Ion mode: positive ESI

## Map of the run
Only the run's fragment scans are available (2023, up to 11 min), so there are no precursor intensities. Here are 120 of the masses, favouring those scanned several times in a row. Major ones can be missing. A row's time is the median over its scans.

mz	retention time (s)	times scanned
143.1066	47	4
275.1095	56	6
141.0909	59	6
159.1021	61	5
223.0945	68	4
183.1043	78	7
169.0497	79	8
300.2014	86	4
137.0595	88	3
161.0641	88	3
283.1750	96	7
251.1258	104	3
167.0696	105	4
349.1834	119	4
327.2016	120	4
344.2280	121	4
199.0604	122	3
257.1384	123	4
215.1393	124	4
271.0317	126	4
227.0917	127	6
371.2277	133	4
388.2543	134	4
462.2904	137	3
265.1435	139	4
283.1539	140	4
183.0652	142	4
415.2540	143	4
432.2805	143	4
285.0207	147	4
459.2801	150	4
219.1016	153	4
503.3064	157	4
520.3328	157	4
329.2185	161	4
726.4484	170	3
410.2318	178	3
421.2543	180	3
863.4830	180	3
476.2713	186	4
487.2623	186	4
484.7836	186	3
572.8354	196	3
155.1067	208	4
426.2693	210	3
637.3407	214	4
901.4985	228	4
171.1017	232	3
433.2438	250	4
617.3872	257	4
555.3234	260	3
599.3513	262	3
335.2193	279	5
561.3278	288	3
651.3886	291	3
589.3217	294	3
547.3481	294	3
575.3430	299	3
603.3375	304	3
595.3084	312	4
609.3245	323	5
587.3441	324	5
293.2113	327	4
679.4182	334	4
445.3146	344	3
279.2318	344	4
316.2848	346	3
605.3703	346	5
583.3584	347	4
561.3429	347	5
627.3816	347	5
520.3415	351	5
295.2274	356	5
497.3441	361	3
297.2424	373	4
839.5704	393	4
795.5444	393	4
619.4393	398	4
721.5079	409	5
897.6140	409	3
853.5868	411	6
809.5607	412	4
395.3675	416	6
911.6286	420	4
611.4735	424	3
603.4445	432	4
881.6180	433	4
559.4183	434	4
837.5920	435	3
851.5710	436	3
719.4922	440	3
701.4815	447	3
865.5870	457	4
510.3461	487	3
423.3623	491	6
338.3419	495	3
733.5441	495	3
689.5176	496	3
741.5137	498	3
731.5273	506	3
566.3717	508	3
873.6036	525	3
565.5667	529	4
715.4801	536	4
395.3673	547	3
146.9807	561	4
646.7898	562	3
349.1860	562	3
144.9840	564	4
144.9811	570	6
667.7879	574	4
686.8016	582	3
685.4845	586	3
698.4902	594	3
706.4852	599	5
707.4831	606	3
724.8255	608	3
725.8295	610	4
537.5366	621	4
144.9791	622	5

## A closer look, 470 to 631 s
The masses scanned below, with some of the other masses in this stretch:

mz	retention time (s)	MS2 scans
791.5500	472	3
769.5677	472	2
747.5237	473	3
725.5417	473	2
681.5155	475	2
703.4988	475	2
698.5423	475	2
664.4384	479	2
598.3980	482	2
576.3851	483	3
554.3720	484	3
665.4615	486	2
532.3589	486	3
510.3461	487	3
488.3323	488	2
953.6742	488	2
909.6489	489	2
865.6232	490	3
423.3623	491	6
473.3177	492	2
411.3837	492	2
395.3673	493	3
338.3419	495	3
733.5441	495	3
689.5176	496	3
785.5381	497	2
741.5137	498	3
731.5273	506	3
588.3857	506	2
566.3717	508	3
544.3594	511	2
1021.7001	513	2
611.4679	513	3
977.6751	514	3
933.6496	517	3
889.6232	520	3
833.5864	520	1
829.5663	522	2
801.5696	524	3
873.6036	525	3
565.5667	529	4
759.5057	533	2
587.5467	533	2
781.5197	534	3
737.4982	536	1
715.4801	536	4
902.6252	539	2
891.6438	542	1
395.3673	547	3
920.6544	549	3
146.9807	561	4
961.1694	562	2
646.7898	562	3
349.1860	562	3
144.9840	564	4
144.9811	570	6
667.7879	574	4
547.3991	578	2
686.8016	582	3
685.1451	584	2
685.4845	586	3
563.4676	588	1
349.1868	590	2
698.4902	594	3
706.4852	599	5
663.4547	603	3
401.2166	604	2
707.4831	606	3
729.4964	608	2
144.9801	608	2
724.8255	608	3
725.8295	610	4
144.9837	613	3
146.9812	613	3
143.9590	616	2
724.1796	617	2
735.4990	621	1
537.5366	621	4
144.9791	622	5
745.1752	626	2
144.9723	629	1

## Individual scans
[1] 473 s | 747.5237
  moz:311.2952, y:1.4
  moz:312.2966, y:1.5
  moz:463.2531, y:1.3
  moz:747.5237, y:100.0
Tentative composition C38H76NaO12+.
Peak assignments:
  m/z 311.2952 C20H39O2+
  m/z 463.2531 C20H40NaO10+
  m/z 747.5237 C38H76NaO12+ precursor

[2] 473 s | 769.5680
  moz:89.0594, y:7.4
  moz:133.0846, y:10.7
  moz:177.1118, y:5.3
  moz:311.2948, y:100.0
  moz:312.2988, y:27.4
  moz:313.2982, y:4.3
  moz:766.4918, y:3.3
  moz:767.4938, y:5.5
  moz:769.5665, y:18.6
Likely formula C40H80O13 ([M+H]+, ion C40H81O13+). This scan alone may not settle the call.
Peak assignments:
  m/z 89.0594 C4H9O2+
  m/z 177.1118 C8H17O4+
  m/z 311.2948 C20H39O2+
  m/z 769.5665 C40H81O13+ precursor
Ranked candidates for C40H80O13 [M+H]+:
  CCCCCCCCCCCCCCCCCC(=O)OCCOCCOCCOCCOCCOCCOCCOCCOCCOCCOCCO: 0.38
  other: 0.62

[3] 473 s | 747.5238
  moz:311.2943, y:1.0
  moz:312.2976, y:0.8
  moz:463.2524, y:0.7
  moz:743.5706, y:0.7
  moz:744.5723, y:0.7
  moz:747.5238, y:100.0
Tentatively CCCCCCCCCCCCCCCCCC(=O)OCCOCCOCCOCCOCCOCCOCCOCCOCCOCCO or a related isomer (C38H76O12, [M+Na]+).

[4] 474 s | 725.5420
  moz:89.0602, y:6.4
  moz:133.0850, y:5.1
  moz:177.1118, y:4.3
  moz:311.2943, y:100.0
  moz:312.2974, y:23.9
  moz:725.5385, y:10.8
Elutes with scan 3, and the two masses fit one molecule, C38H76O12, as [M+Na]+ there and [M+H]+ here. Tentatively CCCCCCCCCCCCCCCCCC(=O)OCCOCCOCCOCCOCCOCCOCCOCCOCCOCCO or a related isomer (C38H76O12, [M+H]+).
Peak assignments:
  m/z 89.0602 C4H9O2+
  m/z 133.0850 C6H13O3+
  m/z 177.1118 C8H17O4+
  m/z 311.2943 C20H39O2+
  m/z 725.5385 C38H77O12+ precursor

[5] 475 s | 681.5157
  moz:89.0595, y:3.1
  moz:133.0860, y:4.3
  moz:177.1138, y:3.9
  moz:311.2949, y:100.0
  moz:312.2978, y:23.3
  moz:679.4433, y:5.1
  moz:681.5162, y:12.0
Likely formula C36H72O11 ([M+H]+, ion C36H73O11+). This scan alone may not settle the call.
Peak assignments:
  m/z 133.0860 C6H13O3+
  m/z 311.2949 C20H39O2+
  m/z 681.5162 C36H73O11+ precursor
Ranked candidates for C36H72O11 [M+H]+:
  CCCCCCCCCCCCCCCCCC(=O)OCCOCCOCCOCCOCCOCCOCCOCCOCCO: 0.28
  other: 0.72

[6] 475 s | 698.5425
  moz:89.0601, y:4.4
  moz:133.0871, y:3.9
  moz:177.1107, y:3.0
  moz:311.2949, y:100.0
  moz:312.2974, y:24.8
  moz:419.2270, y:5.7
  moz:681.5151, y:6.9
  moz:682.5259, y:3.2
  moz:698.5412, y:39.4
Appears at about the same time as scan 5, and together they fit one molecule, C36H72O11, as [M+H]+ there and [M+NH4]+ here. Likely CCCCCCCCCCCCCCCCCC(=O)OCCOCCOCCOCCOCCOCCOCCOCCOCCO or a close isomer (C36H72O11, [M+NH4]+). Class: Fatty Acyls.
Peak assignments:
  m/z 89.0601 C4H9O2+
  m/z 311.2949 C20H39O2+
  m/z 681.5151 C36H73O11+ (loss of NH3)
  m/z 698.5412 C36H76NO11+ precursor

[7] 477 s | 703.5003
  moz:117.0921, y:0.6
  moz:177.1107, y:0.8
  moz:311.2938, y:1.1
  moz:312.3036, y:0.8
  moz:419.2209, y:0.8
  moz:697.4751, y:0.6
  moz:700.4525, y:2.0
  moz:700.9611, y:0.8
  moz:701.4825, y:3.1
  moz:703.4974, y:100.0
Appears at about the same time as scan 6, and the two masses fit one molecule, C36H72O11, as [M+NH4]+ there and [M+Na]+ here. The ion is then C36H72NaO11+.

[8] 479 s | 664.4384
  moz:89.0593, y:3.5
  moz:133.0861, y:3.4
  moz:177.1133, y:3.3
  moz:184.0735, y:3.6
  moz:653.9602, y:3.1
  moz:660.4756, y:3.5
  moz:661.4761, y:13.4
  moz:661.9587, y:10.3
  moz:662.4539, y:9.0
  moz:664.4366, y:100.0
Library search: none. No formula scored well. Fragments with one fitting formula: 133.0861 C6H13O3+, 89.0593 C4H9O2+.

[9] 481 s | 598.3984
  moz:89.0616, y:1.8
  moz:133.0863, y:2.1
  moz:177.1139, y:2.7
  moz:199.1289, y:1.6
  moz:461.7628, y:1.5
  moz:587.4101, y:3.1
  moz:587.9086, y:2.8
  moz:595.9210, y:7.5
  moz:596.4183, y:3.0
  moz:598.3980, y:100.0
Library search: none. No formula scored well. Fragments with one fitting formula: 133.0863 C6H13O3+.

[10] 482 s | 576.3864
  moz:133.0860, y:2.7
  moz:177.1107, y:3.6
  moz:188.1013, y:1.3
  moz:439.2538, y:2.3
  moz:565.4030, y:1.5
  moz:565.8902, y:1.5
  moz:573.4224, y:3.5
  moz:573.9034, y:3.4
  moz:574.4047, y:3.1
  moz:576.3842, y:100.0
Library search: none. No formula scored well. Fragments with one fitting formula: 133.0860 C6H13O3+.

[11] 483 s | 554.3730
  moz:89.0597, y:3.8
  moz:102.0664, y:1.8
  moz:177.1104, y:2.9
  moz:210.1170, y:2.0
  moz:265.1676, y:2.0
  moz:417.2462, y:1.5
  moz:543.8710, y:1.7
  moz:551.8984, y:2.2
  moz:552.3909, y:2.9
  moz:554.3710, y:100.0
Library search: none. No formula scored well. Fragments with one fitting formula: 89.0597 C4H9O2+.

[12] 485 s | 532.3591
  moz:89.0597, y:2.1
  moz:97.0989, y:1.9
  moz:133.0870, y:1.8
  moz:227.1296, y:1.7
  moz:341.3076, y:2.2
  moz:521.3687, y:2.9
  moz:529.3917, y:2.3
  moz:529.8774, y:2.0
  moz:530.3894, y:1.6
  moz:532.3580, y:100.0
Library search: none. No formula scored well. Fragments with one fitting formula: 89.0597 C4H9O2+.

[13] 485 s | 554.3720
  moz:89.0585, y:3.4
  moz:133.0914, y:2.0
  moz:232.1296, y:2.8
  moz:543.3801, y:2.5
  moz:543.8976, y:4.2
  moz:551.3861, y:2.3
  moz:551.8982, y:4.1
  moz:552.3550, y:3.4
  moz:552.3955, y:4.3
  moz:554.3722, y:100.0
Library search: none. No formula scored well.

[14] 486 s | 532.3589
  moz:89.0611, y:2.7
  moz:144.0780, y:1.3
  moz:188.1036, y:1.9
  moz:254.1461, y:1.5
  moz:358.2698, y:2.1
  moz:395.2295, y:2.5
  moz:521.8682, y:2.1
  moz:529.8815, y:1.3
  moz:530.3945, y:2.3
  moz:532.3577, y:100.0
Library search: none. No formula scored well.

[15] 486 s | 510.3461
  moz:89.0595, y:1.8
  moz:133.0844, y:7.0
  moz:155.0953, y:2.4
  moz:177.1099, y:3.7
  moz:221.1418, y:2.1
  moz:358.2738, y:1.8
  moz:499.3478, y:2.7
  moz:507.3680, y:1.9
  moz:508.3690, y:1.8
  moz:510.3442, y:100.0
Tentative composition C25H54NO5P2+. This scan alone may not settle the call.

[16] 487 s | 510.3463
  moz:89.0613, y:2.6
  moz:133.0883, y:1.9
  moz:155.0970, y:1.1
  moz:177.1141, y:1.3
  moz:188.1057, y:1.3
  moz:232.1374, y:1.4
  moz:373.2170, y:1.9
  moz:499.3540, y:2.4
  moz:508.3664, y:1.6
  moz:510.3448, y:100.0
Tentative composition C25H54NO5P2+. This scan alone may not settle the call.

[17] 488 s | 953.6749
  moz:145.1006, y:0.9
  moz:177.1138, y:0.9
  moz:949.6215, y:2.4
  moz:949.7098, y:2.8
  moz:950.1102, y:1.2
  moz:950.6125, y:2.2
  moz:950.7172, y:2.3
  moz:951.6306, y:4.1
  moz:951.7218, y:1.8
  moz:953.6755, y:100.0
Tentative composition C48H98NaO16+. Another ion of the same compound would help confirm this.

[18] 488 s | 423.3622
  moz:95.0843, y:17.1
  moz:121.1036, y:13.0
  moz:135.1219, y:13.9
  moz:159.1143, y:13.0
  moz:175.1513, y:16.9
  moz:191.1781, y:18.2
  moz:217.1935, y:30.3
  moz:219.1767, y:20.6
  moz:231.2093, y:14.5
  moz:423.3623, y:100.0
Ion formula C30H47O+; adduct and structure open. This scan alone may not settle the call.

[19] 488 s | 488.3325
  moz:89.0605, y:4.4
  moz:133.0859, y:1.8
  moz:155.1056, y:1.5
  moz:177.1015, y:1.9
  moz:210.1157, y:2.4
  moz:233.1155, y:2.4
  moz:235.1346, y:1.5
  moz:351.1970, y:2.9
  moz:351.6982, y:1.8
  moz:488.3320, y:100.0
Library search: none. No formula scored well. Fragments with one fitting formula: 133.0859 C6H13O3+.

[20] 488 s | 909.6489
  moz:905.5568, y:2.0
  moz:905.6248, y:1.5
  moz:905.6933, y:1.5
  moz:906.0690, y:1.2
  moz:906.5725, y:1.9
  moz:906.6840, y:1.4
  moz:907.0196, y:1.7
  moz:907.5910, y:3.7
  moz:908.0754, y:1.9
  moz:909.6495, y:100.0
Tentative composition C46H94NaO15+. Another ion of the same compound would help confirm this.

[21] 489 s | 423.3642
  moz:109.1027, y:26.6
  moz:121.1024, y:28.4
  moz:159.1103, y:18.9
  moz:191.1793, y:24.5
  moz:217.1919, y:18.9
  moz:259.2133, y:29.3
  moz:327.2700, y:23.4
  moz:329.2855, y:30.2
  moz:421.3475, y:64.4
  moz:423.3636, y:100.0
Tentative composition C30H47O+. This scan alone may not settle the call.

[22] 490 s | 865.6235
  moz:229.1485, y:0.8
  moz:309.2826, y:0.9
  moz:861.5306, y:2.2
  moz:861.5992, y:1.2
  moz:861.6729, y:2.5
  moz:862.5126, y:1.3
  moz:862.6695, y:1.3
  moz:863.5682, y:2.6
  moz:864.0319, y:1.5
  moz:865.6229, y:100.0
Tentative composition C44H90NaO14+. Another ion of the same compound would help confirm this.

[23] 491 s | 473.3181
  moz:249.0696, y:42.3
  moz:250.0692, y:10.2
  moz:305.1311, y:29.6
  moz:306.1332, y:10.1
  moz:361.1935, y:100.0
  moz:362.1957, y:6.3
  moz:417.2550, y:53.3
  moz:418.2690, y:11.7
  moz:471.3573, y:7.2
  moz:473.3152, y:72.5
Likely formula C29H45O3P ([M+H]+, ion C29H46O3P+). Class: Benzene and substituted derivatives.
Peak assignments:
  m/z 305.1311 C17H22O3P+
  m/z 361.1935 C21H30O3P+
  m/z 417.2550 C25H38O3P+ (loss of C4H8)
  m/z 473.3152 C29H46O3P+ precursor
Ranked candidates for C29H45O3P [M+H]+:
  CC(C)(C)c1ccc(OP(C)(=O)Oc2ccc(C(C)(C)C)cc2C(C)(C)C)c(C(C)(C)C)c1: 0.25
  bis(2,4-ditert-butylphenyl) methyl phosphite, COP(Oc1ccc(C(C)(C)C)cc1C(C)(C)C)Oc1ccc(C(C)(C)C)cc1C(C)(C)C: 0.14
  Cc1cc(C(C)(C)C)c(OP(O)Oc2ccc(C(C)(C)C)cc2C(C)(C)C)c(C(C)(C)C)c1: 0.11
  other: 0.50

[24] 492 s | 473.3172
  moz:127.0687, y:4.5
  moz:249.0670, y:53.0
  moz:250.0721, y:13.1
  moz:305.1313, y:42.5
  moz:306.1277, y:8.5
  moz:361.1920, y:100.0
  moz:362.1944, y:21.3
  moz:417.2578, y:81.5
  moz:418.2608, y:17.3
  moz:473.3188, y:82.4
Likely formula C29H45O3P ([M+H]+, ion C29H46O3P+). Class: Benzene and substituted derivatives.
Peak assignments:
  m/z 249.0670 C13H14O3P+
  m/z 305.1313 C17H22O3P+
  m/z 361.1920 C21H30O3P+
  m/z 473.3188 C29H46O3P+ precursor
Ranked candidates for C29H45O3P [M+H]+:
  CC(C)(C)c1ccc(OP(C)(=O)Oc2ccc(C(C)(C)C)cc2C(C)(C)C)c(C(C)(C)C)c1: 0.25
  bis(2,4-ditert-butylphenyl) methyl phosphite, COP(Oc1ccc(C(C)(C)C)cc1C(C)(C)C)Oc1ccc(C(C)(C)C)cc1C(C)(C)C: 0.14
  Cc1cc(C(C)(C)C)c(OP(O)Oc2ccc(C(C)(C)C)cc2C(C)(C)C)c(C(C)(C)C)c1: 0.11
  other: 0.50

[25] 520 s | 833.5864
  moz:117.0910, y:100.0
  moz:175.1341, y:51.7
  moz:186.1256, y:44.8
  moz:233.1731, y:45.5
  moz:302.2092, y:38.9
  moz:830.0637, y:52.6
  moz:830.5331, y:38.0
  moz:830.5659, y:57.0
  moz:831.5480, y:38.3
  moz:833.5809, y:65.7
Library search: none. No formula scored well. Fragments with one fitting formula: 117.0910 C6H13O2+.

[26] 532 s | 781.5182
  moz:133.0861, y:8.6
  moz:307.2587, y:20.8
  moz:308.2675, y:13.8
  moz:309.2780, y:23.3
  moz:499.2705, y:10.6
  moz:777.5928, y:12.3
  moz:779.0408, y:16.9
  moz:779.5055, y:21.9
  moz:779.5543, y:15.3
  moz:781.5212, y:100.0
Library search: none. No formula scored well. Fragments with one fitting formula: 133.0861 C6H13O3+.

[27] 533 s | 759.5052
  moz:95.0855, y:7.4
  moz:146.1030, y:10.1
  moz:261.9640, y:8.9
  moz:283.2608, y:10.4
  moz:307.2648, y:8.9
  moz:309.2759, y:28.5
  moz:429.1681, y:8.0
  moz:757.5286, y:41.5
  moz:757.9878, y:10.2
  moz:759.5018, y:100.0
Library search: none. No formula scored well. Fragments with one fitting formula: 95.0855 C7H11+.

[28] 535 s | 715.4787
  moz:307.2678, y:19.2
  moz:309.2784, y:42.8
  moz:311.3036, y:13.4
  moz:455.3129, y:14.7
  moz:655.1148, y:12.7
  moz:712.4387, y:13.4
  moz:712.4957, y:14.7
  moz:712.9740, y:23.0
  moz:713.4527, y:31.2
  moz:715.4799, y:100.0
Tentative composition C42H67O9+.

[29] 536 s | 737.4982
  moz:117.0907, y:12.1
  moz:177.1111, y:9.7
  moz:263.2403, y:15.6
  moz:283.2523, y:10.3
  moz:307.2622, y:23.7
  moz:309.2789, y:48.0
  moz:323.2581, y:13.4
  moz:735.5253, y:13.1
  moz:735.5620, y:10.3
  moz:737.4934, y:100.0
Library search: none. No formula scored well.

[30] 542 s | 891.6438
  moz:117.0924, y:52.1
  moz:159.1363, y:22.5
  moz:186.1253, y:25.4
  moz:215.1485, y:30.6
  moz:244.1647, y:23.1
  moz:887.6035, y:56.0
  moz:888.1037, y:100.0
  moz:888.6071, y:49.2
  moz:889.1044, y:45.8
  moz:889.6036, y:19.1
Tentative composition C54H87N2O8+. Some main peaks are unassigned, so the spectrum may be mixed.

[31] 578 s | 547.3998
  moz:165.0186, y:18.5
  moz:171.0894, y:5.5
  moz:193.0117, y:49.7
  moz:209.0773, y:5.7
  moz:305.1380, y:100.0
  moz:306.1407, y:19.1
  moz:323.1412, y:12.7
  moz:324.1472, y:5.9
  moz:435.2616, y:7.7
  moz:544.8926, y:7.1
Likely formula C33H54O6 ([M+H]+, ion C33H55O6+).
Peak assignments:
  m/z 165.0186 C8H5O4+
  m/z 305.1380 C17H21O5+

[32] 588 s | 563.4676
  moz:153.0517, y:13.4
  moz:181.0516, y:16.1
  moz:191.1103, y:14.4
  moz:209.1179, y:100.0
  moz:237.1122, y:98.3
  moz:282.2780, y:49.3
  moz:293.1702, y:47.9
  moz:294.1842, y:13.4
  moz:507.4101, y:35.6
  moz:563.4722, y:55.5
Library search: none. No formula scored well.

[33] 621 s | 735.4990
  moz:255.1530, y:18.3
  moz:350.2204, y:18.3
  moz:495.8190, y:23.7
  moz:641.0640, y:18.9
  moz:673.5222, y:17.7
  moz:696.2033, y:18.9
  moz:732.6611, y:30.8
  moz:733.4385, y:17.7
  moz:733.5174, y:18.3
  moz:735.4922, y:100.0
Tentative composition C42H72O8P+. Another ion of the same compound would help confirm this.

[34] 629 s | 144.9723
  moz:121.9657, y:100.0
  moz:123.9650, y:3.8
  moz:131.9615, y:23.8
Likely inorganic or metal-containing ion.

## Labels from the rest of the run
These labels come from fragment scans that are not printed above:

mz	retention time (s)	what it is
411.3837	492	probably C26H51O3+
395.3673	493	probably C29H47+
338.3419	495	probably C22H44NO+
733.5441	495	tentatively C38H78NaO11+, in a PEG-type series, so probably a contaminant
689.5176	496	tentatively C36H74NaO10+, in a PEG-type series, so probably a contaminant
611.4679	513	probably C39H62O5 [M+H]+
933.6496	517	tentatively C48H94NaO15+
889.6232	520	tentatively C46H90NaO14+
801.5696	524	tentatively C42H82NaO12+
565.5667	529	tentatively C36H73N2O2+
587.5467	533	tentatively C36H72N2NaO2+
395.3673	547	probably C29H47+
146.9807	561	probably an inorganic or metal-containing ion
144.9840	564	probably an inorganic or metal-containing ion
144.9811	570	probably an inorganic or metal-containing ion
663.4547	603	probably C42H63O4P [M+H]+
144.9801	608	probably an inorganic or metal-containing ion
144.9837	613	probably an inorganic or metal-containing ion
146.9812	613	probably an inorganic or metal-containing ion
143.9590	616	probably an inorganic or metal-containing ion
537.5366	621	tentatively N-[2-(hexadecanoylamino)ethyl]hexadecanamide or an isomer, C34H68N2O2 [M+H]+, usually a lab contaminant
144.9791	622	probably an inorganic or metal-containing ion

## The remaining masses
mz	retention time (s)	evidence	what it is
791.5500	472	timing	probably [M+Na]+ of the molecule that gives 769.5677 (C40H80O13)
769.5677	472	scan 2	probably C40H80O13 [M+H]+
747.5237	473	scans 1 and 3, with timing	probably [M+Na]+ of the molecule that gives 725.5417 (C38H76O12), usually a lab contaminant
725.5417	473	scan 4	tentatively CCCCCCCCCCCCCCCCCC(=O)OCCOCCOCCOCCOCCOCCOCCOCCOCCOCCO or an isomer, C38H76O12 [M+H]+, usually a lab contaminant
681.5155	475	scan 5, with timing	probably [M+H]+ of the molecule that gives 698.5423 (C36H72O11), usually a lab contaminant
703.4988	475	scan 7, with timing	probably [M+Na]+ of the molecule that gives 698.5423 (C36H72O11), usually a lab contaminant
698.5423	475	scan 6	likely CCCCCCCCCCCCCCCCCC(=O)OCCOCCOCCOCCOCCOCCOCCOCCOCCO or an isomer, C36H72O11 [M+NH4]+, usually a lab contaminant
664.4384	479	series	probably a PEG-type polymer or detergent, in a series with steps of C2H4O
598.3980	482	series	probably a PEG-type polymer or detergent, in a series with steps of C2H4O
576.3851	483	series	probably a PEG-type polymer or detergent, in a series with steps of C2H4O
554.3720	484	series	probably a PEG-type polymer or detergent, in a series with steps of C2H4O
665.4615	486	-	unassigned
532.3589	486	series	probably a PEG-type polymer or detergent, in a series with steps of C2H4O
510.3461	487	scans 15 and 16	tentatively C25H54NO5P2+, in a PEG-type series, so probably a contaminant
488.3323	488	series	probably a PEG-type polymer or detergent, in a series with steps of C2H4O
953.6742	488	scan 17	tentatively C48H98NaO16+, in a PEG-type series, so probably a contaminant
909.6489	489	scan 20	tentatively C46H94NaO15+, in a PEG-type series, so probably a contaminant
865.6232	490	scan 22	tentatively C44H90NaO14+, in a PEG-type series, so probably a contaminant
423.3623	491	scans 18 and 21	probably C30H47O+
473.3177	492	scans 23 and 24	probably C29H45O3P [M+H]+
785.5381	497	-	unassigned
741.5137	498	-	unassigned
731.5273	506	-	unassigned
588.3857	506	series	probably a PEG-type polymer or detergent, in a series with steps of C2H4O
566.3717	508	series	probably a PEG-type polymer or detergent, in a series with steps of C2H4O
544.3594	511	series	probably a PEG-type polymer or detergent, in a series with steps of C2H4O
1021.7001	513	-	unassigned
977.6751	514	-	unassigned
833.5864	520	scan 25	unassigned
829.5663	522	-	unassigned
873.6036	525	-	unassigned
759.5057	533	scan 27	unassigned
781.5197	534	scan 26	unassigned
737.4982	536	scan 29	unassigned
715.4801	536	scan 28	tentatively C42H67O9+
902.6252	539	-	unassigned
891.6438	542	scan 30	tentatively C54H87N2O8+ (the spectrum may be mixed)
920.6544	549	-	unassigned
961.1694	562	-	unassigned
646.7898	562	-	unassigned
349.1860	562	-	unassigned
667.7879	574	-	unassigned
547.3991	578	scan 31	probably C33H54O6 [M+H]+
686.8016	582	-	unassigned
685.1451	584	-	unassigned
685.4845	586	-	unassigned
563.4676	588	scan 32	unassigned
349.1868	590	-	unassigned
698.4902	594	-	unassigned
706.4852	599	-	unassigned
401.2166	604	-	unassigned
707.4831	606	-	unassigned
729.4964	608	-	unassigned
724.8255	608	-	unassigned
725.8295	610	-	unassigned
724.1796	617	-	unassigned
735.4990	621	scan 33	tentatively C42H72O8P+
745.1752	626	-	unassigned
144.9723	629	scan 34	probably an inorganic or metal-containing ion

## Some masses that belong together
- At 472 s, 2 masses probably come from one molecule, C40H80O13: 769.5677 [M+H]+ and 791.5500 [M+Na]+.
- At 473 s, 2 masses probably come from one molecule, tentatively CCCCCCCCCCCCCCCCCC(=O)OCCOCCOCCOCCOCCOCCOCCOCCOCCOCCO or an isomer (C38H76O12), usually a lab contaminant: 725.5417 [M+H]+ and 747.5237 [M+Na]+.
- At 475 s, 3 masses probably come from one molecule, likely CCCCCCCCCCCCCCCCCC(=O)OCCOCCOCCOCCOCCOCCOCCOCCOCCO or an isomer (C36H72O11), usually a lab contaminant: 698.5423 [M+NH4]+, 681.5155 [M+H]+ and 703.4988 [M+Na]+.